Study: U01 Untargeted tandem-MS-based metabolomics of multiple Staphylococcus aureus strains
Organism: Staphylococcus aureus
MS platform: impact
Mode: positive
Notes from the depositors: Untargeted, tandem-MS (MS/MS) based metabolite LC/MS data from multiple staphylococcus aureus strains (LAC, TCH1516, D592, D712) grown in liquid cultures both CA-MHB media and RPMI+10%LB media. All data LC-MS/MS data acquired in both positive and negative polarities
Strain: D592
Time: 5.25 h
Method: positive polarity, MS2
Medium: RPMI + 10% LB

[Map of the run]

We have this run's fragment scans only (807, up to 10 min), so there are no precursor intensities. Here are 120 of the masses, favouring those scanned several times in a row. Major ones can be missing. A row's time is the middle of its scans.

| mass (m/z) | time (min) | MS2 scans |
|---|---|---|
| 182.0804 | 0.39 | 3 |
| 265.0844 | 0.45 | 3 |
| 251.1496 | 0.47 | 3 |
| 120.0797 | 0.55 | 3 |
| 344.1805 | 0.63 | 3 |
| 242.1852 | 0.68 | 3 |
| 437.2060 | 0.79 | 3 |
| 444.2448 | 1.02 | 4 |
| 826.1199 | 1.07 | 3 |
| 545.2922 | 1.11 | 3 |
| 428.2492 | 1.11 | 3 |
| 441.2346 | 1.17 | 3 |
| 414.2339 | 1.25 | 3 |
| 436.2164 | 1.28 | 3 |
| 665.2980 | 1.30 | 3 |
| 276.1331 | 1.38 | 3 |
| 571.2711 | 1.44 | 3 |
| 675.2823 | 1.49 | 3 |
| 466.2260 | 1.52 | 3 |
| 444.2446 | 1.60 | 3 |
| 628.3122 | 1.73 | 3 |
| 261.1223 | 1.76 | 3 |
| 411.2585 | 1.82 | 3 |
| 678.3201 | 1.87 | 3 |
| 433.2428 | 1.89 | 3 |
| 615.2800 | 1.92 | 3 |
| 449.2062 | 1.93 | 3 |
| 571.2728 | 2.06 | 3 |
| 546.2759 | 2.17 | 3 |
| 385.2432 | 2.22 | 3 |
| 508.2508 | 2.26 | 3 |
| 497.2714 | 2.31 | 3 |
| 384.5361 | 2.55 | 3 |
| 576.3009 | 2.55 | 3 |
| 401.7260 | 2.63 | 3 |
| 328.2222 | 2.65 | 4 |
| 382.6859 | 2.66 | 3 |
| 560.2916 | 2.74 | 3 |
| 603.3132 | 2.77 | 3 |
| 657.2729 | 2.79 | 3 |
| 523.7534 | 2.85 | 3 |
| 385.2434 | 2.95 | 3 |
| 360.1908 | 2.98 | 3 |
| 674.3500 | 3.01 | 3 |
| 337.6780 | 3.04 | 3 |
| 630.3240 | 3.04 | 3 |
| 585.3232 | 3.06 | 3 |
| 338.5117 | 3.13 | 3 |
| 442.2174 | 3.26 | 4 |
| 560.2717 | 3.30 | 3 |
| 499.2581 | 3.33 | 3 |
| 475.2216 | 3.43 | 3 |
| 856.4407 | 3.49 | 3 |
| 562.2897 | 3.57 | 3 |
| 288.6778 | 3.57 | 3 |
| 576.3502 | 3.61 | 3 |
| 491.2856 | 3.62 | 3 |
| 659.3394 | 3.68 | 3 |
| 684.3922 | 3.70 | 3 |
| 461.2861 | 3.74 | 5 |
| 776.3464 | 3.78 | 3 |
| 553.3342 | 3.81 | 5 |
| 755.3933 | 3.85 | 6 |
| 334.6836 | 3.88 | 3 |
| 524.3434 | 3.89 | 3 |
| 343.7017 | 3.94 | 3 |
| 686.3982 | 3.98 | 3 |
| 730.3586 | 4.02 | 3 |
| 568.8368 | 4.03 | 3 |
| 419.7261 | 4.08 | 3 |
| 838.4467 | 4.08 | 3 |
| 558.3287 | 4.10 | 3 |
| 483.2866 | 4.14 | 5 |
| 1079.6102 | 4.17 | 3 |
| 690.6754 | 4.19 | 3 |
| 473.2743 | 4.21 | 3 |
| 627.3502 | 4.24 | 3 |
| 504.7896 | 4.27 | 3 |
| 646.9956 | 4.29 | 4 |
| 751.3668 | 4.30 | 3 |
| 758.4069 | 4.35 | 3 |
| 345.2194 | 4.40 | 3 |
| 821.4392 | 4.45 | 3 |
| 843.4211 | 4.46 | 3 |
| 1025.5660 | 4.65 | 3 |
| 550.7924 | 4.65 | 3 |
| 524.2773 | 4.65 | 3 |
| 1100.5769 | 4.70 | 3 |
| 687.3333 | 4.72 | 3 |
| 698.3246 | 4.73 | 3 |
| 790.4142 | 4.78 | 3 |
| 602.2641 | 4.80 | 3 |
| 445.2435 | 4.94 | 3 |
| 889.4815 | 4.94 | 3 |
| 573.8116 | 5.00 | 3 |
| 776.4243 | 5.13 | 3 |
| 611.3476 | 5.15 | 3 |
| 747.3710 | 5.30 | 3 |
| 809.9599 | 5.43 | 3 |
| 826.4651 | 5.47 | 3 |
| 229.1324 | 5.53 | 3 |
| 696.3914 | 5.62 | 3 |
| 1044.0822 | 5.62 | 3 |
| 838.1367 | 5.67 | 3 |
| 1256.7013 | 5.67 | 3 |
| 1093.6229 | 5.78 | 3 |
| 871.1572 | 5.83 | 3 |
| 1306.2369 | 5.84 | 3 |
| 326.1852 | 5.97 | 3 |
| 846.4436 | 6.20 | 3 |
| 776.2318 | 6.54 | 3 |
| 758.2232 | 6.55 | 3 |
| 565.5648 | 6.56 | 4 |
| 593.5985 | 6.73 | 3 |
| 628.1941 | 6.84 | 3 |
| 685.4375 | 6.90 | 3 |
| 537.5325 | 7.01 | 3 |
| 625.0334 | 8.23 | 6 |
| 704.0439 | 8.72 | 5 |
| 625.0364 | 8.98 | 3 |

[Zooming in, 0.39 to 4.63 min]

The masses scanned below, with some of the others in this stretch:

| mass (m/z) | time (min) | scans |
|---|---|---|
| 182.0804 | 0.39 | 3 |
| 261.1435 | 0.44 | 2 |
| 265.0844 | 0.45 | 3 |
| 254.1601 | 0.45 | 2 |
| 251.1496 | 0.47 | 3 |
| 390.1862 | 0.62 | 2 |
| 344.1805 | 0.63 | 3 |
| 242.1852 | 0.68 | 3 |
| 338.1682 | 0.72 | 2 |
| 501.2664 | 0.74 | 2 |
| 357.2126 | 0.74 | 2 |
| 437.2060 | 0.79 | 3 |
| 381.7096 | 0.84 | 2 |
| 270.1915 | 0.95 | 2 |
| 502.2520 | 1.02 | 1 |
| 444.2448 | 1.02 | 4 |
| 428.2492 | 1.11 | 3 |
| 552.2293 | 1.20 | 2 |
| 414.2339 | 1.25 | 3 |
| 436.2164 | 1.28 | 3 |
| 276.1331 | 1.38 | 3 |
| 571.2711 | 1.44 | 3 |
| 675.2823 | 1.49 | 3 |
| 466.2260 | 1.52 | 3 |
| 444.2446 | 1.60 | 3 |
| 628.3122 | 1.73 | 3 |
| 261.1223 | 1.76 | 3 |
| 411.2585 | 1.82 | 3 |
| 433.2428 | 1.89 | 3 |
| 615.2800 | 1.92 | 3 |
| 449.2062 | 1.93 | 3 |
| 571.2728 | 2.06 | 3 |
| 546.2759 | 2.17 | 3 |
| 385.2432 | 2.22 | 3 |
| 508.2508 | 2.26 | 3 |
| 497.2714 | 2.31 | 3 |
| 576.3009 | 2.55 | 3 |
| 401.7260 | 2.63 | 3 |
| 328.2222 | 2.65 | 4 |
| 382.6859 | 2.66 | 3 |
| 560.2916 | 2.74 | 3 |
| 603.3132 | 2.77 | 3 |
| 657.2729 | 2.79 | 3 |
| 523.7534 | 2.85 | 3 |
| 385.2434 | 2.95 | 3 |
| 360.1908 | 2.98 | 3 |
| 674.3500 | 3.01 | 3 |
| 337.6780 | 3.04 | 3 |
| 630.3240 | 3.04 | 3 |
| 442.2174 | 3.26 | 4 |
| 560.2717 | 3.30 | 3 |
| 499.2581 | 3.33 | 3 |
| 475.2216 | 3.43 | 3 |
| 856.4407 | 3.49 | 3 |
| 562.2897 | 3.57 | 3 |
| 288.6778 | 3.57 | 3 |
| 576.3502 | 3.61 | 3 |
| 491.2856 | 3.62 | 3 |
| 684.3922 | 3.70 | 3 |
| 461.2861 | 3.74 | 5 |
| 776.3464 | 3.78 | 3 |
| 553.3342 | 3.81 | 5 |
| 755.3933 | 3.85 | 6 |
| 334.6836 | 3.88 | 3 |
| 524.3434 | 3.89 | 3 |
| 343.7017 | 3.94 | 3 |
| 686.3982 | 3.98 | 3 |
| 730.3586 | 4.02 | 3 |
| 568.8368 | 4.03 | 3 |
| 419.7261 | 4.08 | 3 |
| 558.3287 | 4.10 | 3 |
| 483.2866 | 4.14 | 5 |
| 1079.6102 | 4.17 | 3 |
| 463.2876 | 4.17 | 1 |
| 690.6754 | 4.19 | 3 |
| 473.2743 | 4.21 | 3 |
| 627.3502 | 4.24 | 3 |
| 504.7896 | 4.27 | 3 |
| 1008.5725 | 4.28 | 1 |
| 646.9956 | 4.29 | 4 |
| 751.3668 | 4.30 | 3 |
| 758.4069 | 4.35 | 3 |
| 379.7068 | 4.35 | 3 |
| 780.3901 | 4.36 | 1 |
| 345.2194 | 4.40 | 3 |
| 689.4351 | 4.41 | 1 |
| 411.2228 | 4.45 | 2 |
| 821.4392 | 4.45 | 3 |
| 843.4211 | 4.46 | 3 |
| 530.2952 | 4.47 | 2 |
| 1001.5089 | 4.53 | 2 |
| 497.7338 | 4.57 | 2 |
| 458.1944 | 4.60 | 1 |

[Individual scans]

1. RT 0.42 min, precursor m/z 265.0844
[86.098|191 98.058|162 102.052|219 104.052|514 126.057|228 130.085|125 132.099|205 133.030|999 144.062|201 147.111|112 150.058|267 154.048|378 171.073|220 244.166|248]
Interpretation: [M+H]+ of C9H16N2O5S; a weak lead is CSCCC(NC(=O)CC(N)C(=O)O)C(=O)O or something close to it.
Peak formulas, by exact mass:
  98.058 C5H8NO+ (C4H9NO4S lost)
  104.052 C4H10NS+ (C5H7NO5 lost)
  130.085 C6H12NO2+ (C3H5NO3S lost)
  133.030 C5H9O2S+ (C4H8N2O3 lost)
  147.111 C6H15N2O2+ (C3H2O3S lost)
  150.058 C5H12NO2S+ (C4H5NO3 lost)
  154.048 C7H8NO3+
Structure candidates for C9H16N2O5S [M+H]+, most likely first:
  CSCCC(NC(=O)CC(N)C(=O)O)C(=O)O (0.41)
  Asp-Met, CSCCC(NC(=O)C(N)CC(=O)O)C(=O)O (0.04)
  something else (0.55)

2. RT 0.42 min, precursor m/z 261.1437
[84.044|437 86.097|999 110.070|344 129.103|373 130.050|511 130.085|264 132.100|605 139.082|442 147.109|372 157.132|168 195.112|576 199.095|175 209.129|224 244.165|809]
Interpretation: C11H21N2O5+; most likely C11H20N2O5 as [M+H]+. No structure assigned. Class: Carboxylic acids and derivatives. This scan alone may not settle the call.
Peak formulas, by exact mass:
  84.044 C4H6NO+ (C7H15NO4 lost)
  86.097 C5H12N+ (C6H9NO5 lost)
  129.103 C6H13N2O+ (C5H8O4 lost)
  130.050 C5H8NO3+ (C6H13NO2 lost)
  130.085 C6H12NO2+ (C5H9NO3 lost)
  132.100 C6H14NO2+ (C5H7NO3 lost)
  157.132 C8H17N2O+ (C3H4O4 lost)
  195.112 C10H15N2O2+
  199.095 C10H15O4+ (CH6N2O lost)
Structure candidates for C11H20N2O5 [M+H]+, most likely first:
  gamma-Glutamylleucine, CC(C)CC(NC(=O)CCC(N)C(=O)O)C(=O)O (0.07)
  gamma-Glu-Ile, CCC(C)C(NC(=O)CCC(N)C(=O)O)C(=O)O (0.04)
  Leu-Glu, CC(C)CC(N)C(=O)NC(CCC(=O)O)C(=O)O (0.03)
  something else (0.86)

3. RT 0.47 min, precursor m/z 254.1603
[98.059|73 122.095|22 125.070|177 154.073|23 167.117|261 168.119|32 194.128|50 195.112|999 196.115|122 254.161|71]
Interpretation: [M+H]+ of C11H19N5O2; a weak lead is Verpacamide A, NC(N)=NCCCC1NC(=O)C2CCCN2C1=O or something close to it.
Peak formulas, by exact mass:
  98.059 C5H8NO+ (C6H12N4O lost)
  125.070 C6H9N2O+ (C5H11N3O lost)
  167.117 C9H15N2O+ (C2H5N3O lost)
  194.128 C10H16N3O+ (CH4N2O lost)
  195.112 C10H15N2O2+ (CH5N3 lost)
  254.161 C11H20N5O2+ precursor

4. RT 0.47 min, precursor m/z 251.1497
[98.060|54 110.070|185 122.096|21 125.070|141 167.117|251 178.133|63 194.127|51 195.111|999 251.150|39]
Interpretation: C12H19N4O2+; most likely C12H18N4O2 as [M+H]+. No structure assigned.
Peak formulas, by exact mass:
  98.060 C5H8NO+ (C7H11N3O lost)
  110.070 C5H8N3+ (C7H11NO2 lost)
  125.070 C6H9N2O+ (C6H10N2O lost)
  167.117 C9H15N2O+ (C3H4N2O lost)
  178.133 C10H16N3+ (C2H3NO2 lost)
  194.127 C10H16N3O+ (C2H3NO lost)
  195.111 C10H15N2O2+ (C2H4N2 lost)
  251.150 C12H19N4O2+ precursor
Structure candidates for C12H18N4O2 [M+H]+, most likely first:
  Cyclo(histidyl-leucyl), CC(C)CC1NC(=O)C(Cc2cnc[nH]2)NC1=O (0.37)
  something else (0.63)

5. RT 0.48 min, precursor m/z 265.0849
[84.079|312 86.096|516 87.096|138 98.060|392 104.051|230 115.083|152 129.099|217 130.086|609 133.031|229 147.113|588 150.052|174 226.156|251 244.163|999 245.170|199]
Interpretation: C9H17N2O5S+; most likely C9H16N2O5S as [M+H]+. No structure assigned.
Peak formulas, by exact mass:
  86.096 C5H12N+ (C4H5NO5S lost)
  98.060 C5H8NO+ (C4H9NO4S lost)
  130.086 C6H12NO2+ (C3H5NO3S lost)
  133.031 C5H9O2S+ (C4H8N2O3 lost)
  147.113 C6H15N2O2+ (C3H2O3S lost)
Structure candidates for C9H16N2O5S [M+H]+, most likely first:
  CSCCC(NC(=O)CC(N)C(=O)O)C(=O)O (0.13)
  something else (0.87)

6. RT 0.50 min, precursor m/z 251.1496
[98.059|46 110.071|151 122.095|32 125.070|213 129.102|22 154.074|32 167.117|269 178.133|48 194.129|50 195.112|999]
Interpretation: C12H19N4O2+; most likely C12H18N4O2 as [M+H]+. No structure assigned. Class: Carboxylic acids and derivatives.
Peak formulas, by exact mass:
  98.059 C5H8NO+ (C7H11N3O lost)
  110.071 C5H8N3+ (C7H11NO2 lost)
  125.070 C6H9N2O+ (C6H10N2O lost)
  167.117 C9H15N2O+ (C3H4N2O lost)
  178.133 C10H16N3+ (C2H3NO2 lost)
  194.129 C10H16N3O+ (C2H3NO lost)
  195.112 C10H15N2O2+ (C2H4N2 lost)
Structure candidates for C12H18N4O2 [M+H]+, most likely first:
  Cyclo(histidyl-leucyl), CC(C)CC1NC(=O)C(Cc2cnc[nH]2)NC1=O (0.37)
  something else (0.63)

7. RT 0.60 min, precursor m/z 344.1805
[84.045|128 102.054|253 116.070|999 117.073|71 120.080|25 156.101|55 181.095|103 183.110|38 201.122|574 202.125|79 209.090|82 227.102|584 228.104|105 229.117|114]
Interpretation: [M+H]+ of C15H25N3O6; a weak lead is Glu-Val-Pro, CC(C)C(NC(=O)C(N)CCC(=O)O)C(=O)N1CCCC1C(=O)O or something close to it.
Peak formulas, by exact mass:
  84.045 C4H6NO+
  102.054 C4H8NO2+
  116.070 C5H10NO2+
  156.101 C8H14NO2+ (C7H12N2O4 lost)
  181.095 C9H13N2O2+ (C6H13NO4 lost)
  201.122 C9H17N2O3+ (C6H9NO3 lost)
  209.090 C10H13N2O3+ (C5H13NO3 lost)
  227.102 C10H15N2O4+ (C5H11NO2 lost)
  229.117 C10H17N2O4+ (C5H9NO2 lost)

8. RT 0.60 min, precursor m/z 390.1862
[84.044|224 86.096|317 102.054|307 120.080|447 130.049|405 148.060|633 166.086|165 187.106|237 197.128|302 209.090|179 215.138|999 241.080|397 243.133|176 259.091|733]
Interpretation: [M+H]+ of C16H27N3O8; a weak lead is Leu-Glu-Glu, CC(C)CC(N)C(=O)NC(CCC(=O)O)C(=O)NC(CCC(=O)O)C(=O)O or something close to it.
Peak formulas, by exact mass:
  84.044 C4H6NO+
  86.096 C5H12N+
  102.054 C4H8NO2+
  120.080 C8H10N+
  130.049 C5H8NO3+
  148.060 C5H10NO4+
  166.086 C9H12NO2+
  187.106 C8H15N2O3+
  197.128 C10H17N2O2+ (C6H11NO6 lost)
  209.090 C10H13N2O3+ (C6H15NO5 lost)
  215.138 C10H19N2O3+ (C6H9NO5 lost)
  241.080 C10H13N2O5+ (C6H15NO3 lost)
  243.133 C11H19N2O4+ (C5H9NO4 lost)
  259.091 C10H15N2O6+ (C6H13NO2 lost)
Structure candidates for C16H27N3O8 [M+H]+, most likely first:
  Leu-Glu-Glu, CC(C)CC(N)C(=O)NC(CCC(=O)O)C(=O)NC(CCC(=O)O)C(=O)O (0.07)
  Ile-Glu-Glu, CCC(C)C(N)C(=O)NC(CCC(=O)O)C(=O)NC(CCC(=O)O)C(=O)O (0.05)
  something else (0.88)

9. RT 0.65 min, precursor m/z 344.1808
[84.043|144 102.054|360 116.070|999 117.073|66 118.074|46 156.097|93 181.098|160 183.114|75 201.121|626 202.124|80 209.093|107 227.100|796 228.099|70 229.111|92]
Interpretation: [M+H]+ of C15H25N3O6; a weak lead is Glu-Val-Pro, CC(C)C(NC(=O)C(N)CCC(=O)O)C(=O)N1CCCC1C(=O)O or something close to it. Class: Carboxylic acids and derivatives.
Peak formulas, by exact mass:
  102.054 C4H8NO2+
  116.070 C5H10NO2+
  181.098 C9H13N2O2+ (C6H13NO4 lost)
  201.121 C9H17N2O3+ (C6H9NO3 lost)
  227.100 C10H15N2O4+ (C5H11NO2 lost)

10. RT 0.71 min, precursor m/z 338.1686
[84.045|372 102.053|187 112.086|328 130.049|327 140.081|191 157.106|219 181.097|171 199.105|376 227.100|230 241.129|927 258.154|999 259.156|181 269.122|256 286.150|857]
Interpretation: Low-mass fragments fit 84.045 C4H6NO+. Often a marker: 84.045 (glutamate or glutamine fragment); isomers are possible.

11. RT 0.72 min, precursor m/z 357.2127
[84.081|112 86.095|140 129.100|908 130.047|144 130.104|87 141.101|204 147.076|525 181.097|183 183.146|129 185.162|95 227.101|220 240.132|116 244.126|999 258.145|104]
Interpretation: C16H29N4O5+; most likely C16H28N4O5 as [M+H]+. No structure assigned.
Peak formulas, by exact mass:
  84.081 C5H10N+
  86.095 C5H12N+
  129.100 C6H13N2O+
  141.101 C7H13N2O+
  147.076 C5H11N2O3+
  181.097 C9H13N2O2+ (C7H16N2O3 lost)
  227.101 C10H15N2O4+ (C6H14N2O lost)
  240.132 C11H18N3O3+ (C5H11NO2 lost)
  258.145 C11H20N3O4+ (C5H9NO lost)

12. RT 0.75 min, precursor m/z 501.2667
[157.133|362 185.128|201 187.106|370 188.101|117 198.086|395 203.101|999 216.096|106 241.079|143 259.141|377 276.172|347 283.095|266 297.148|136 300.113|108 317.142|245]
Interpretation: C21H37N6O8+; most likely C21H36N6O8 as [M+H]+. No structure assigned. This scan alone may not settle the call.
Peak formulas, by exact mass:
  157.133 C8H17N2O+
  185.128 C9H17N2O2+
  187.106 C8H15N2O3+
  188.101 C7H14N3O3+
  198.086 C8H12N3O3+
  203.101 C8H15N2O4+
  300.113 C7H18N5O8+
Structure candidates for C21H36N6O8 [M+H]+, most likely first:
  CC(C)CC(NC(=O)C(C)N)C(=O)NC(CC(N)=O)C(=O)N1CCCC1C(=O)NC(CO)C(=O)O (in silico) (0.06)
  CCC(C)C(NC(=O)C(C)N)C(=O)NC(CC(N)=O)C(=O)N1CCCC1C(=O)NC(CO)C(=O)O (in silico) (0.04)
  something else (0.90)

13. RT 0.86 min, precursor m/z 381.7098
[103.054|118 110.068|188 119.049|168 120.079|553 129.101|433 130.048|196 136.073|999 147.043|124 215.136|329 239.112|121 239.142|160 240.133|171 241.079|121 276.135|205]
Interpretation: Low-mass fragments fit 103.054 C8H7+.

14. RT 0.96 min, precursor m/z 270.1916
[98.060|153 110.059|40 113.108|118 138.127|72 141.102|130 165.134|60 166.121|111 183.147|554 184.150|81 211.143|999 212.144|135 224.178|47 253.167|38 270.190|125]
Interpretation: [M+H]+ of C12H23N5O2; a weak lead is cyclo(L-Leu-Arg), CC(C)CC1NC(=O)C(CCCNC(=N)N)NC1=O or something close to it.
Peak formulas, by exact mass:
  98.060 C5H8NO+ (C7H16N4O lost)
  110.059 C6H8NO+ (C6H16N4O lost)
  113.108 C6H13N2+ (C6H11N3O2 lost)
  138.127 C9H16N+ (C3H8N4O2 lost)
  141.102 C7H13N2O+ (C5H11N3O lost)
  165.134 C5H17N4O2+ (C7H7N lost)
  183.147 C10H19N2O+ (C2H5N3O lost)
  211.143 C11H19N2O2+ (CH5N3 lost)
  270.190 C12H24N5O2+ precursor
Structure candidates for C12H23N5O2 [M+H]+, most likely first:
  cyclo(L-Leu-Arg), CC(C)CC1NC(=O)C(CCCNC(=N)N)NC1=O (0.36)
  CCC(C)C1NC(=O)C(CCCNC(=N)N)NC1=O (in silico) (0.08)
  something else (0.56)

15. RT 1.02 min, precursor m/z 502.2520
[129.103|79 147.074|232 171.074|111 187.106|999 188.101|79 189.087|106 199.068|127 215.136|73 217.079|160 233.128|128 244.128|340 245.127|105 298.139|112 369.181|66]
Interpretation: Tentative composition C21H36N5O9+. This scan alone may not settle the call.
Peak formulas, by exact mass:
  129.103 C6H13N2O+
  187.106 C8H15N2O3+
  188.101 C7H14N3O3+
  189.087 C7H13N2O4+
  233.128 C13H17N2O2+
  244.128 C10H18N3O4+
  245.127 C14H17N2O2+
  298.139 C13H20N3O5+

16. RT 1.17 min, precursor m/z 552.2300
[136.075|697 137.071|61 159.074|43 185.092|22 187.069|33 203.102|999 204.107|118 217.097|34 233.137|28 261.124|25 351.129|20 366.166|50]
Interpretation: [M+H]+ of C24H33N5O10; a weak lead is CC(NC(=O)C(N)CC(=O)O)C(=O)NC(Cc1ccc(O)cc1)C(=O)N1CCCC1C(=O)NC(CO)C(=O)O or something close to it.
Peak formulas, by exact mass:
  136.075 C8H10NO+
  137.071 C7H9N2O+
  203.102 C8H15N2O4+

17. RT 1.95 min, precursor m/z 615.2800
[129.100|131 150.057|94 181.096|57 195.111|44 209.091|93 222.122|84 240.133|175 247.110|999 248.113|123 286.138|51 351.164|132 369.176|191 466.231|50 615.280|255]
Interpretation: C26H43N6O9S+; most likely C26H42N6O9S as [M+H]+. No structure assigned. Class: Polypeptides.
Peak formulas, by exact mass:
  150.057 C5H12NO2S+
  181.096 C9H13N2O2+
  195.111 C10H15N2O2+
  209.091 C10H13N2O3+
  222.122 C11H16N3O2+
  240.133 C11H18N3O3+
  615.280 C26H43N6O9S+ precursor
Structure candidates for C26H42N6O9S [M+H]+, most likely first:
  CSCCC(NC(=O)C1CCCN1C(=O)C(CCC(=O)O)NC(=O)C(CCCCN)NC(=O)C1CCC(=O)N1)C(=O)O (in silico) (0.23)
  something else (0.77)

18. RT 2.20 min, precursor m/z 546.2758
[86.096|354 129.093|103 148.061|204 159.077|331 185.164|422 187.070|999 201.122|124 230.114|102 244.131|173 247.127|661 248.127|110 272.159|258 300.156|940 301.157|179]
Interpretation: C23H40N5O10+; most likely C23H39N5O10 as [M+H]+. No structure assigned.
Peak formulas, by exact mass:
  86.096 C5H12N+
  159.077 C6H11N2O3+
  185.164 C10H21N2O+
  187.070 C7H11N2O4+
  201.122 C9H17N2O3+
  244.131 C15H18NO2+
  247.127 C10H19N2O5+
  272.159 C12H22N3O4+

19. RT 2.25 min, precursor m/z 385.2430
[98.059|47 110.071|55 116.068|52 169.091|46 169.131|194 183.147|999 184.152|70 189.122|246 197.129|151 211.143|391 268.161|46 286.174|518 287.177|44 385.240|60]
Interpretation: C18H33N4O5+; most likely C18H32N4O5 as [M+H]+. No structure assigned.
Peak formulas, by exact mass:
  98.059 C5H8NO+
  110.071 C5H8N3+
  183.147 C10H19N2O+
  189.122 C8H17N2O3+ (C10H16N2O2 lost)
  211.143 C11H19N2O2+ (C7H14N2O3 lost)
  286.174 C13H24N3O4+ (C5H9NO lost)
  385.240 C18H33N4O5+ precursor
Structure candidates for C18H32N4O5 [M+H]+, most likely first:
  CC(C)CC(NC(=O)C1CCCN1C(=O)C(N)C(C)C)C(=O)NCC(=O)O (in silico) (0.15)
  CCC(C)C(NC(=O)C1CCCN1C(=O)C(N)C(C)C)C(=O)NCC(=O)O (in silico) (0.04)
  something else (0.81)

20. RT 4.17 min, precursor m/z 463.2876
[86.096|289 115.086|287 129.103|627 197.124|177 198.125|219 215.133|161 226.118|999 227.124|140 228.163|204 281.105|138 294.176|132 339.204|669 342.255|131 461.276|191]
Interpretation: Low-mass fragments fit 115.086 C5H11N2O+, 86.096 C5H12N+. Often a marker: 86.096 (leucine or isoleucine immonium); isomers are possible.

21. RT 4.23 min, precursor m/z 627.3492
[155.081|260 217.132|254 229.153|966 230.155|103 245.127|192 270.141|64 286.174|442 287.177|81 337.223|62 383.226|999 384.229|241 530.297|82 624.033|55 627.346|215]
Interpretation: [M+H]+ of C32H46N6O7; probably Isoleucine, L-prolyl-phenylalanyl-prolylglycyl-prolyl-, CCC(C)C(NC(=O)C1CCCN1C(=O)CNC(=O)C1CCCN1C(=O)C(Cc1ccccc1)NC(=O)C1CCCN1)C(=O)O or a near isomer.
Peak formulas, by exact mass:
  155.081 C7H11N2O2+
  217.132 C13H17N2O+
  229.153 C11H21N2O3+
  245.127 C14H17N2O2+
  286.174 C13H24N3O4+
  530.297 C27H40N5O6+ (C5H7NO lost)
  627.346 C32H47N6O7+ precursor

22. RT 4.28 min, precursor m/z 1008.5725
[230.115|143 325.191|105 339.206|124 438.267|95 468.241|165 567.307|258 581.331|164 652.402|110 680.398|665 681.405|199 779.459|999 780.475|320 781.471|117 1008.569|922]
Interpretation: [M+H]+ of C46H77N11O14; a weak lead is CCC(C)C(NC(=O)C(CCC(=O)O)NC(=O)C(CC(C)C)NC(=O)C(CCC(N)=O)NC(=O)C1CCCN1C(=O)C(N)C(C)C)C(=O)NC(C(=O)N1CCCC1C(=O)NC(CC(N)=O)C(=O)O)C(C)C or something close to it.

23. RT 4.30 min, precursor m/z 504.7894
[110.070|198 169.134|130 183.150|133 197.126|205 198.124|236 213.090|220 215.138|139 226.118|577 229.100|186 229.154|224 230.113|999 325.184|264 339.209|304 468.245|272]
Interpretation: Low-mass fragments fit 169.134 C9H17N2O+.

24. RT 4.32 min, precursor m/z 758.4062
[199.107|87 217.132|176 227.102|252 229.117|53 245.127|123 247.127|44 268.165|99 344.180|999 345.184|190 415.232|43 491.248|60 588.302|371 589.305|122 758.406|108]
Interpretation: C37H56N7O10+; most likely C37H55N7O10 as [M+H]+. No structure assigned.
Peak formulas, by exact mass:
  199.107 C9H15N2O3+
  217.132 C13H17N2O+
  245.127 C14H17N2O2+
  268.165 C13H22N3O3+
  758.406 C37H56N7O10+ precursor
Structure candidates for C37H55N7O10 [M+H]+, most likely first:
  CC(NC(=O)C(N)C(C)C)C(=O)N1CCCC1C(=O)NC(Cc1ccccc1)C(=O)N1CCCC1C(=O)NC(CCC(=O)O)C(=O)NC(C(=O)O)C(C)C (in silico) (0.22)
  something else (0.78)

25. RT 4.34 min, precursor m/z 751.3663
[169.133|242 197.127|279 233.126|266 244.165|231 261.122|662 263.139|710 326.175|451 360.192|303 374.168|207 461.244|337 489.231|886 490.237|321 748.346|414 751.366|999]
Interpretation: [M+H]+ of C38H50N6O10; a weak lead is CC(C)C(NC(=O)C1CCCN1C(=O)C(N)Cc1ccc(O)cc1)C(=O)NC(CCC(=O)O)C(=O)N1CCCC1C(=O)NC(Cc1ccccc1)C(=O)O or something close to it.
Peak formulas, by exact mass:
  169.133 C9H17N2O+
  197.127 C10H17N2O2+
  233.126 C13H17N2O2+
  244.165 C11H22N3O3+
  261.122 C14H17N2O3+
  263.139 C14H19N2O3+
  326.175 C20H24NO3+
  751.366 C38H51N6O10+ precursor

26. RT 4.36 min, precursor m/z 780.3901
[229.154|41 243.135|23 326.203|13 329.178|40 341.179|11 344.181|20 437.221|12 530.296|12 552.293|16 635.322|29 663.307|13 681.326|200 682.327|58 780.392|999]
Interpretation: Appears at about the same time as scan 24, and the two masses fit one molecule, C37H55N7O10, as [M+H]+ there and [M+Na]+ here. That would make the ion C37H55N7NaO10+.
Peak formulas, by exact mass:
  681.326 C34H45N6O9+
  780.392 C37H55N7NaO10+ precursor

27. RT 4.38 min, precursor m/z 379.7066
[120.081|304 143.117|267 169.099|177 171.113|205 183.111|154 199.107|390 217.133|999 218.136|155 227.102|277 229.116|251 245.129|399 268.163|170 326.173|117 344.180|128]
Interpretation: Low-mass fragments fit 120.081 C8H10N+. Often a marker: 120.081 (phenylalanine immonium); isomers are possible.

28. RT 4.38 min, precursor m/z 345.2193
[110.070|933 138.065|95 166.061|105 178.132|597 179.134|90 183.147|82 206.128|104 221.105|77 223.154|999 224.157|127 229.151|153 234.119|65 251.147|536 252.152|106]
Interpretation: Probably not a sample metabolite as such: magnesium adduct ion, MgC13H34N2O5Na+.

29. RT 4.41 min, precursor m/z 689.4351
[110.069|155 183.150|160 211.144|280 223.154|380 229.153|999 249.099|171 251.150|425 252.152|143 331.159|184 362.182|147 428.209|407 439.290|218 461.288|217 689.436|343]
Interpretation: [M+H]+ of C34H56N8O7; a weak lead is CC(C)CC(N)C(=O)NC(Cc1cnc[nH]1)C(=O)NC(CC(C)C)C(=O)N1CCCC1C(=O)NC(CC(C)C)C(=O)N1CCCC1C(=O)O or something close to it.
Peak formulas, by exact mass:
  211.144 C11H19N2O2+
  229.153 C11H21N2O3+
  251.150 C12H19N4O2+
  428.209 C18H30N5O7+
  689.436 C34H57N8O7+ precursor
Structure candidates for C34H56N8O7 [M+H]+, most likely first:
  CC(C)CC(N)C(=O)NC(Cc1cnc[nH]1)C(=O)NC(CC(C)C)C(=O)N1CCCC1C(=O)NC(CC(C)C)C(=O)N1CCCC1C(=O)O (0.07)
  CC(C)CC(NC(=O)C1CCCN1C(=O)C(CC(C)C)NC(=O)C1CCCN1C(=O)C(CC(C)C)NC(=O)C(N)Cc1cnc[nH]1)C(=O)O (0.04)
  something else (0.89)

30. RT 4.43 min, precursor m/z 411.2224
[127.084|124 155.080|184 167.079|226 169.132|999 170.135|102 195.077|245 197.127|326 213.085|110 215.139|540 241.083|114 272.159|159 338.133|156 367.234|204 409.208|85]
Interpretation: Likely Famitinib, CCN(CC)CCN1CCc2[nH]c(C=C3C(=O)Nc4ccc(F)cc43)c(C)c2C1=O (C23H27FN4O2, [M+H]+). This scan alone may not settle the call.
Peak formulas, by exact mass:
  155.080 C7H11N2O2+
  169.132 C9H17N2O+
  197.127 C10H17N2O2+
Structure candidates for C23H27FN4O2 [M+H]+, most likely first:
  Famitinib, CCN(CC)CCN1CCc2[nH]c(C=C3C(=O)Nc4ccc(F)cc43)c(C)c2C1=O (0.78)
  something else (0.22)

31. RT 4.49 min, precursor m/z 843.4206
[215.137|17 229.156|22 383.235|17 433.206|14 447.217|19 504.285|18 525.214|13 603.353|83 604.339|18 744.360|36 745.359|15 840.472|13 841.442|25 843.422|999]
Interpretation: C38H60N8NaO12+; most likely C38H60N8O12 as [M+Na]+. No structure assigned. This ion alone may not settle the call.

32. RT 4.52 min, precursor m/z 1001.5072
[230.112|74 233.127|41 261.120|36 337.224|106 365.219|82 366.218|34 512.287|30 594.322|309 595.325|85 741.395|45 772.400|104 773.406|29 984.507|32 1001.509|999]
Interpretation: [M+H]+ of C50H68N10O12; a weak lead is CCC(C)C(NC(=O)C1CCCN1C(=O)CNC(=O)C1CCCN1C(=O)C(Cc1ccccc1)NC(=O)C1CCCN1C(=O)C(N)Cc1ccc(O)cc1)C(=O)N1CCCC1C(=O)NC(CC(N)=O)C(=O)O or something close to it. Class: Carboxylic acids and derivatives.
Peak formulas, by exact mass:
  233.127 C13H17N2O2+
  1001.509 C50H69N10O12+ precursor
Structure candidates for C50H68N10O12 [M+H]+, most likely first:
  CCC(C)C(NC(=O)C1CCCN1C(=O)CNC(=O)C1CCCN1C(=O)C(Cc1ccccc1)NC(=O)C1CCCN1C(=O)C(N)Cc1ccc(O)cc1)C(=O)N1CCCC1C(=O)NC(CC(N)=O)C(=O)O (0.38)
  something else (0.62)

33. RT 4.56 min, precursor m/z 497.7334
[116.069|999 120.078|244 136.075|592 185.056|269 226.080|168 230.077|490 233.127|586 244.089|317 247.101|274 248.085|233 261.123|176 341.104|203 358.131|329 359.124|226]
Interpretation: Low-mass fragments fit 116.069 C5H10NO2+.

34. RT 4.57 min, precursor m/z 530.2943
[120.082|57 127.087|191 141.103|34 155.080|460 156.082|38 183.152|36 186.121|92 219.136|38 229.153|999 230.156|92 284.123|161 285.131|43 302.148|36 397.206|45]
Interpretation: [M+H]+ of C27H39N5O6; a weak lead is CCC(C)C(NC(=O)C1CCCN1C(=O)C(Cc1ccccc1)NC(=O)C1CCCN1C(=O)CN)C(=O)O or something close to it.
Peak formulas, by exact mass:
  127.087 C6H11N2O+
  155.080 C7H11N2O2+
  186.121 C8H16N3O2+
  229.153 C11H21N2O3+
  284.123 C12H18N3O5+
  397.206 C18H29N4O6+ (C9H11N lost)
Structure candidates for C27H39N5O6 [M+H]+, most likely first:
  CCC(C)C(NC(=O)C1CCCN1C(=O)C(Cc1ccccc1)NC(=O)C1CCCN1C(=O)CN)C(=O)O (0.29)
  CC(C)CC(NC(=O)C1CCCN1C(=O)C(Cc1ccccc1)NC(=O)C1CCCN1C(=O)CN)C(=O)O (0.17)
  something else (0.54)

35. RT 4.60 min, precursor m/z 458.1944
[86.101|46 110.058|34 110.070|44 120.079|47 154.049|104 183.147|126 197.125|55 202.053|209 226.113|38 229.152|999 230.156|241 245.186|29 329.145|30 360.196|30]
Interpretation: Tentative composition C20H32N3O7S+.
Peak formulas, by exact mass:
  110.070 C5H8N3+
  120.079 C8H10N+
  154.049 C7H8NO3+
  183.147 C10H19N2O+
  202.053 C8H12NO3S+
  229.152 C11H21N2O3+

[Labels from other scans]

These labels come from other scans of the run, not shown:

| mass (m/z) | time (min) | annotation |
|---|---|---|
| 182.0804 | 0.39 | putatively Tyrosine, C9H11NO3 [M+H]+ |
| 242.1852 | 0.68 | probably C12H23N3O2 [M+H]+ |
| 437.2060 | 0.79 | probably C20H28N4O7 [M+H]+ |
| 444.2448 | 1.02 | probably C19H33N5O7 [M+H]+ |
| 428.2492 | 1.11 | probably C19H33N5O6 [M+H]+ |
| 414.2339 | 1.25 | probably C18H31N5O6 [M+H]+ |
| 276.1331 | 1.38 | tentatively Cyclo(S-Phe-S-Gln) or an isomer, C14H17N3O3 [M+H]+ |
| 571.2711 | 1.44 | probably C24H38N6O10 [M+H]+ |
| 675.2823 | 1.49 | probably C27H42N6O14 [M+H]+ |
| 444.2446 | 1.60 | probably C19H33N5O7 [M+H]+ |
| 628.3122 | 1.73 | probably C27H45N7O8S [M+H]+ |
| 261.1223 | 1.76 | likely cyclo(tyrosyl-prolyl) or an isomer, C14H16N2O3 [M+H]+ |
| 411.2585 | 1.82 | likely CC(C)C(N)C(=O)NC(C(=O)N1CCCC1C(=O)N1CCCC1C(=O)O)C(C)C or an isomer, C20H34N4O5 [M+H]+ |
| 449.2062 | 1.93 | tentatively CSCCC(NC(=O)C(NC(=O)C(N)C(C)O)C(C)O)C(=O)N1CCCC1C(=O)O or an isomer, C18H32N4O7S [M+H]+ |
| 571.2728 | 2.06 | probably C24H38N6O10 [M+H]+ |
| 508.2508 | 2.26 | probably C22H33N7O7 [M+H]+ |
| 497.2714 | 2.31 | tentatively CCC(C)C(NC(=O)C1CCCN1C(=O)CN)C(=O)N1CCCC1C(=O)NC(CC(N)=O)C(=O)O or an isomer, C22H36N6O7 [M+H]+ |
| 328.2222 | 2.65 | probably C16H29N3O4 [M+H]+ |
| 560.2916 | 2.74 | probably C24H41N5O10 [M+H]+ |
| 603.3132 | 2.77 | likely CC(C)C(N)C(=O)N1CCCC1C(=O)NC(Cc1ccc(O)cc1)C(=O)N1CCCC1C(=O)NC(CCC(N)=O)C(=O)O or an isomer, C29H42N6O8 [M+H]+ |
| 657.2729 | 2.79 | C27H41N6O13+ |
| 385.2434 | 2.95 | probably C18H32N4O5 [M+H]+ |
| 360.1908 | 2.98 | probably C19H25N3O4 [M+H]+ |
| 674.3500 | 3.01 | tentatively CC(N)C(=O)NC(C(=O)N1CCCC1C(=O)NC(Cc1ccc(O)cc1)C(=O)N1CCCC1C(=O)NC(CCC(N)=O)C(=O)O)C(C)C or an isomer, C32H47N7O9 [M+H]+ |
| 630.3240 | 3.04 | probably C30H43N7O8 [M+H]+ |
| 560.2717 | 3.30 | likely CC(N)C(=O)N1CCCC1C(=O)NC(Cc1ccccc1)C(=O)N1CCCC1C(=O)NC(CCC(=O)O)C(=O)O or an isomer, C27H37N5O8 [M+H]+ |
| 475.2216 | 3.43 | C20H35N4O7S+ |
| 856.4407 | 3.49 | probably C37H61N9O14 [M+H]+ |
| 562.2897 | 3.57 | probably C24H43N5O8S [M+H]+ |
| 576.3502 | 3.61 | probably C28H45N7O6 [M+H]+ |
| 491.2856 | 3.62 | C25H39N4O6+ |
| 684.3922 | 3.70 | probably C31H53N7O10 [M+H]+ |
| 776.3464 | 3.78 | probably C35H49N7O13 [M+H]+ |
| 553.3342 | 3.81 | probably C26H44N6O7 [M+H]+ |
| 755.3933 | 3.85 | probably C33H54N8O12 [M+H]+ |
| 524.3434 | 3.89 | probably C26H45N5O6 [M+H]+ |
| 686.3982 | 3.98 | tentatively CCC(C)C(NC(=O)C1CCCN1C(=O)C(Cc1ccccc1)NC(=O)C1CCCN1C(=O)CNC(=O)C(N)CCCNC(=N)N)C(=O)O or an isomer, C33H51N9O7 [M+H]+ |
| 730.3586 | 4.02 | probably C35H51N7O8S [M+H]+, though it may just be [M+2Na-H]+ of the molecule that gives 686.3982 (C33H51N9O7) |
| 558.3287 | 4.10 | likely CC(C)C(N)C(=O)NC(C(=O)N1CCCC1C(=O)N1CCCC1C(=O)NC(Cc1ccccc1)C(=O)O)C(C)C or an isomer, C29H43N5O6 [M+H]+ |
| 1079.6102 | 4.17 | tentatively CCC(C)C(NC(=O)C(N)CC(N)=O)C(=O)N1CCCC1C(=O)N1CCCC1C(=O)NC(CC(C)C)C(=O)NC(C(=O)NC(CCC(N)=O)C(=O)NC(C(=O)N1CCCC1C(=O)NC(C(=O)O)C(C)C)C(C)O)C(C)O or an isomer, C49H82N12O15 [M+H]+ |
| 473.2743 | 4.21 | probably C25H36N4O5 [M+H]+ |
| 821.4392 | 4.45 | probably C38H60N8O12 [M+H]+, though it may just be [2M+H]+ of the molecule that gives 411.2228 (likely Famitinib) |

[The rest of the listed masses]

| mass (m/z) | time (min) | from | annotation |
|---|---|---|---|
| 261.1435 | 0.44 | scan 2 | probably C11H20N2O5 [M+H]+ |
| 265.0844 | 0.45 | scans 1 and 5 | tentatively CSCCC(NC(=O)CC(N)C(=O)O)C(=O)O or an isomer, C9H16N2O5S [M+H]+ |
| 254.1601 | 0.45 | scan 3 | tentatively Verpacamide A or an isomer, C11H19N5O2 [M+H]+ |
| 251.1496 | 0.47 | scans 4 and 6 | probably C12H18N4O2 [M+H]+ |
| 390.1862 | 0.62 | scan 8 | tentatively Leu-Glu-Glu or an isomer, C16H27N3O8 [M+H]+ |
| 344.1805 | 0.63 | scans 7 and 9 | tentatively Glu-Val-Pro or an isomer, C15H25N3O6 [M+H]+ |
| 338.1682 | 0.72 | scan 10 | unlabelled |
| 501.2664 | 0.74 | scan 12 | probably C21H36N6O8 [M+H]+ |
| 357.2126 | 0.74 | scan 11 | probably C16H28N4O5 [M+H]+ |
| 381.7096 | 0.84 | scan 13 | unlabelled |
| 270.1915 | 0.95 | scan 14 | tentatively cyclo(L-Leu-Arg) or an isomer, C12H23N5O2 [M+H]+ |
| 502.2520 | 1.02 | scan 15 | tentatively C21H36N5O9+ |
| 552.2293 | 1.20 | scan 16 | tentatively CC(NC(=O)C(N)CC(=O)O)C(=O)NC(Cc1ccc(O)cc1)C(=O)N1CCCC1C(=O)NC(CO)C(=O)O or an isomer, C24H33N5O10 [M+H]+ |
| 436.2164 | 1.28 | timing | probably [M+Na]+ of the molecule that gives 414.2339 (C18H31N5O6) |
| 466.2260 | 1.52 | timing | probably [M+Na]+ of the molecule that gives 444.2446 (C19H33N5O7) |
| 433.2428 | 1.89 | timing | probably [M+Na]+ of the molecule that gives 411.2585 (C20H34N4O5) |
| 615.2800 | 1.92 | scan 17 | probably C26H42N6O9S [M+H]+ |
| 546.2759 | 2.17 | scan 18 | probably C23H39N5O10 [M+H]+ |
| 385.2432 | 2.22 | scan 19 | probably C18H32N4O5 [M+H]+ |
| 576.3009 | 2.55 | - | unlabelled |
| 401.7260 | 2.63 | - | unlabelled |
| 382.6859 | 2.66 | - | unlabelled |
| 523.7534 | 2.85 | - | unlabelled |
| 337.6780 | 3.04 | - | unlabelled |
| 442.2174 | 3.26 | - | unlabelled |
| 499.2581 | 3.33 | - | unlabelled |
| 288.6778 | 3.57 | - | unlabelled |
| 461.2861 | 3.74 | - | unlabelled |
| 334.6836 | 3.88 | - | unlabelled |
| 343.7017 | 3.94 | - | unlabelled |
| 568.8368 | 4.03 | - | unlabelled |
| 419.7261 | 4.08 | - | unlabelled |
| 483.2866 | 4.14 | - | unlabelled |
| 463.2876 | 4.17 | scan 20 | unlabelled |
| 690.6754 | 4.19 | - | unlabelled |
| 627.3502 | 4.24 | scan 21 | likely Isoleucine, L-prolyl-phenylalanyl-prolylglycyl-prolyl- or an isomer, C32H46N6O7 [M+H]+ |
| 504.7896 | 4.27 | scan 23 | unlabelled |
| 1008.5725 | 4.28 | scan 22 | tentatively CCC(C)C(NC(=O)C(CCC(=O)O)NC(=O)C(CC(C)C)NC(=O)C(CCC(N)=O)NC(=O)C1CCCN1C(=O)C(N)C(C)C)C(=O)NC(C(=O)N1CCCC1C(=O)NC(CC(N)=O)C(=O)O)C(C)C or an isomer, C46H77N11O14 [M+H]+ |
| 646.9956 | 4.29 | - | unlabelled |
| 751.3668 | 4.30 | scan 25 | tentatively CC(C)C(NC(=O)C1CCCN1C(=O)C(N)Cc1ccc(O)cc1)C(=O)NC(CCC(=O)O)C(=O)N1CCCC1C(=O)NC(Cc1ccccc1)C(=O)O or an isomer, C38H50N6O10 [M+H]+ |
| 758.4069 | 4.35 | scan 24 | probably C37H55N7O10 [M+H]+ |
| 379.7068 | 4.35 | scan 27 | unlabelled |
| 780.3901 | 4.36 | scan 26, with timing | probably [M+Na]+ of the molecule that gives 758.4069 (C37H55N7O10) |
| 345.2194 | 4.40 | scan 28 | probably a magnesium adduct ion |
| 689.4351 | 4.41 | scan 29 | tentatively CC(C)CC(N)C(=O)NC(Cc1cnc[nH]1)C(=O)NC(CC(C)C)C(=O)N1CCCC1C(=O)NC(CC(C)C)C(=O)N1CCCC1C(=O)O or an isomer, C34H56N8O7 [M+H]+ |
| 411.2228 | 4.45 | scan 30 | likely Famitinib, C23H27FN4O2 [M+H]+ |
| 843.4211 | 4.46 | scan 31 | probably C38H60N8O12 [M+Na]+ |
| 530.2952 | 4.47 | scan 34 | tentatively CCC(C)C(NC(=O)C1CCCN1C(=O)C(Cc1ccccc1)NC(=O)C1CCCN1C(=O)CN)C(=O)O or an isomer, C27H39N5O6 [M+H]+ |
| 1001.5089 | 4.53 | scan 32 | tentatively CCC(C)C(NC(=O)C1CCCN1C(=O)CNC(=O)C1CCCN1C(=O)C(Cc1ccccc1)NC(=O)C1CCCN1C(=O)C(N)Cc1ccc(O)cc1)C(=O)N1CCCC1C(=O)NC(CC(N)=O)C(=O)O or an isomer, C50H68N10O12 [M+H]+ |
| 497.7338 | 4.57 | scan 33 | unlabelled |
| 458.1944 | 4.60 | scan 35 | tentatively C20H32N3O7S+ |

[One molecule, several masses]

- At 1.25 min, 2 masses probably come from one molecule, C18H31N5O6: 414.2339 [M+H]+ and 436.2164 [M+Na]+.
- At 1.60 min, 2 masses probably come from one molecule, C19H33N5O7: 444.2446 [M+H]+ and 466.2260 [M+Na]+.
- At 1.82 min, 2 masses probably come from one molecule, likely CC(C)C(N)C(=O)NC(C(=O)N1CCCC1C(=O)N1CCCC1C(=O)O)C(C)C or an isomer (C20H34N4O5): 411.2585 [M+H]+ and 433.2428 [M+Na]+.
- At 4.35 min, 2 masses probably come from one molecule, C37H55N7O10: 758.4069 [M+H]+ and 780.3901 [M+Na]+.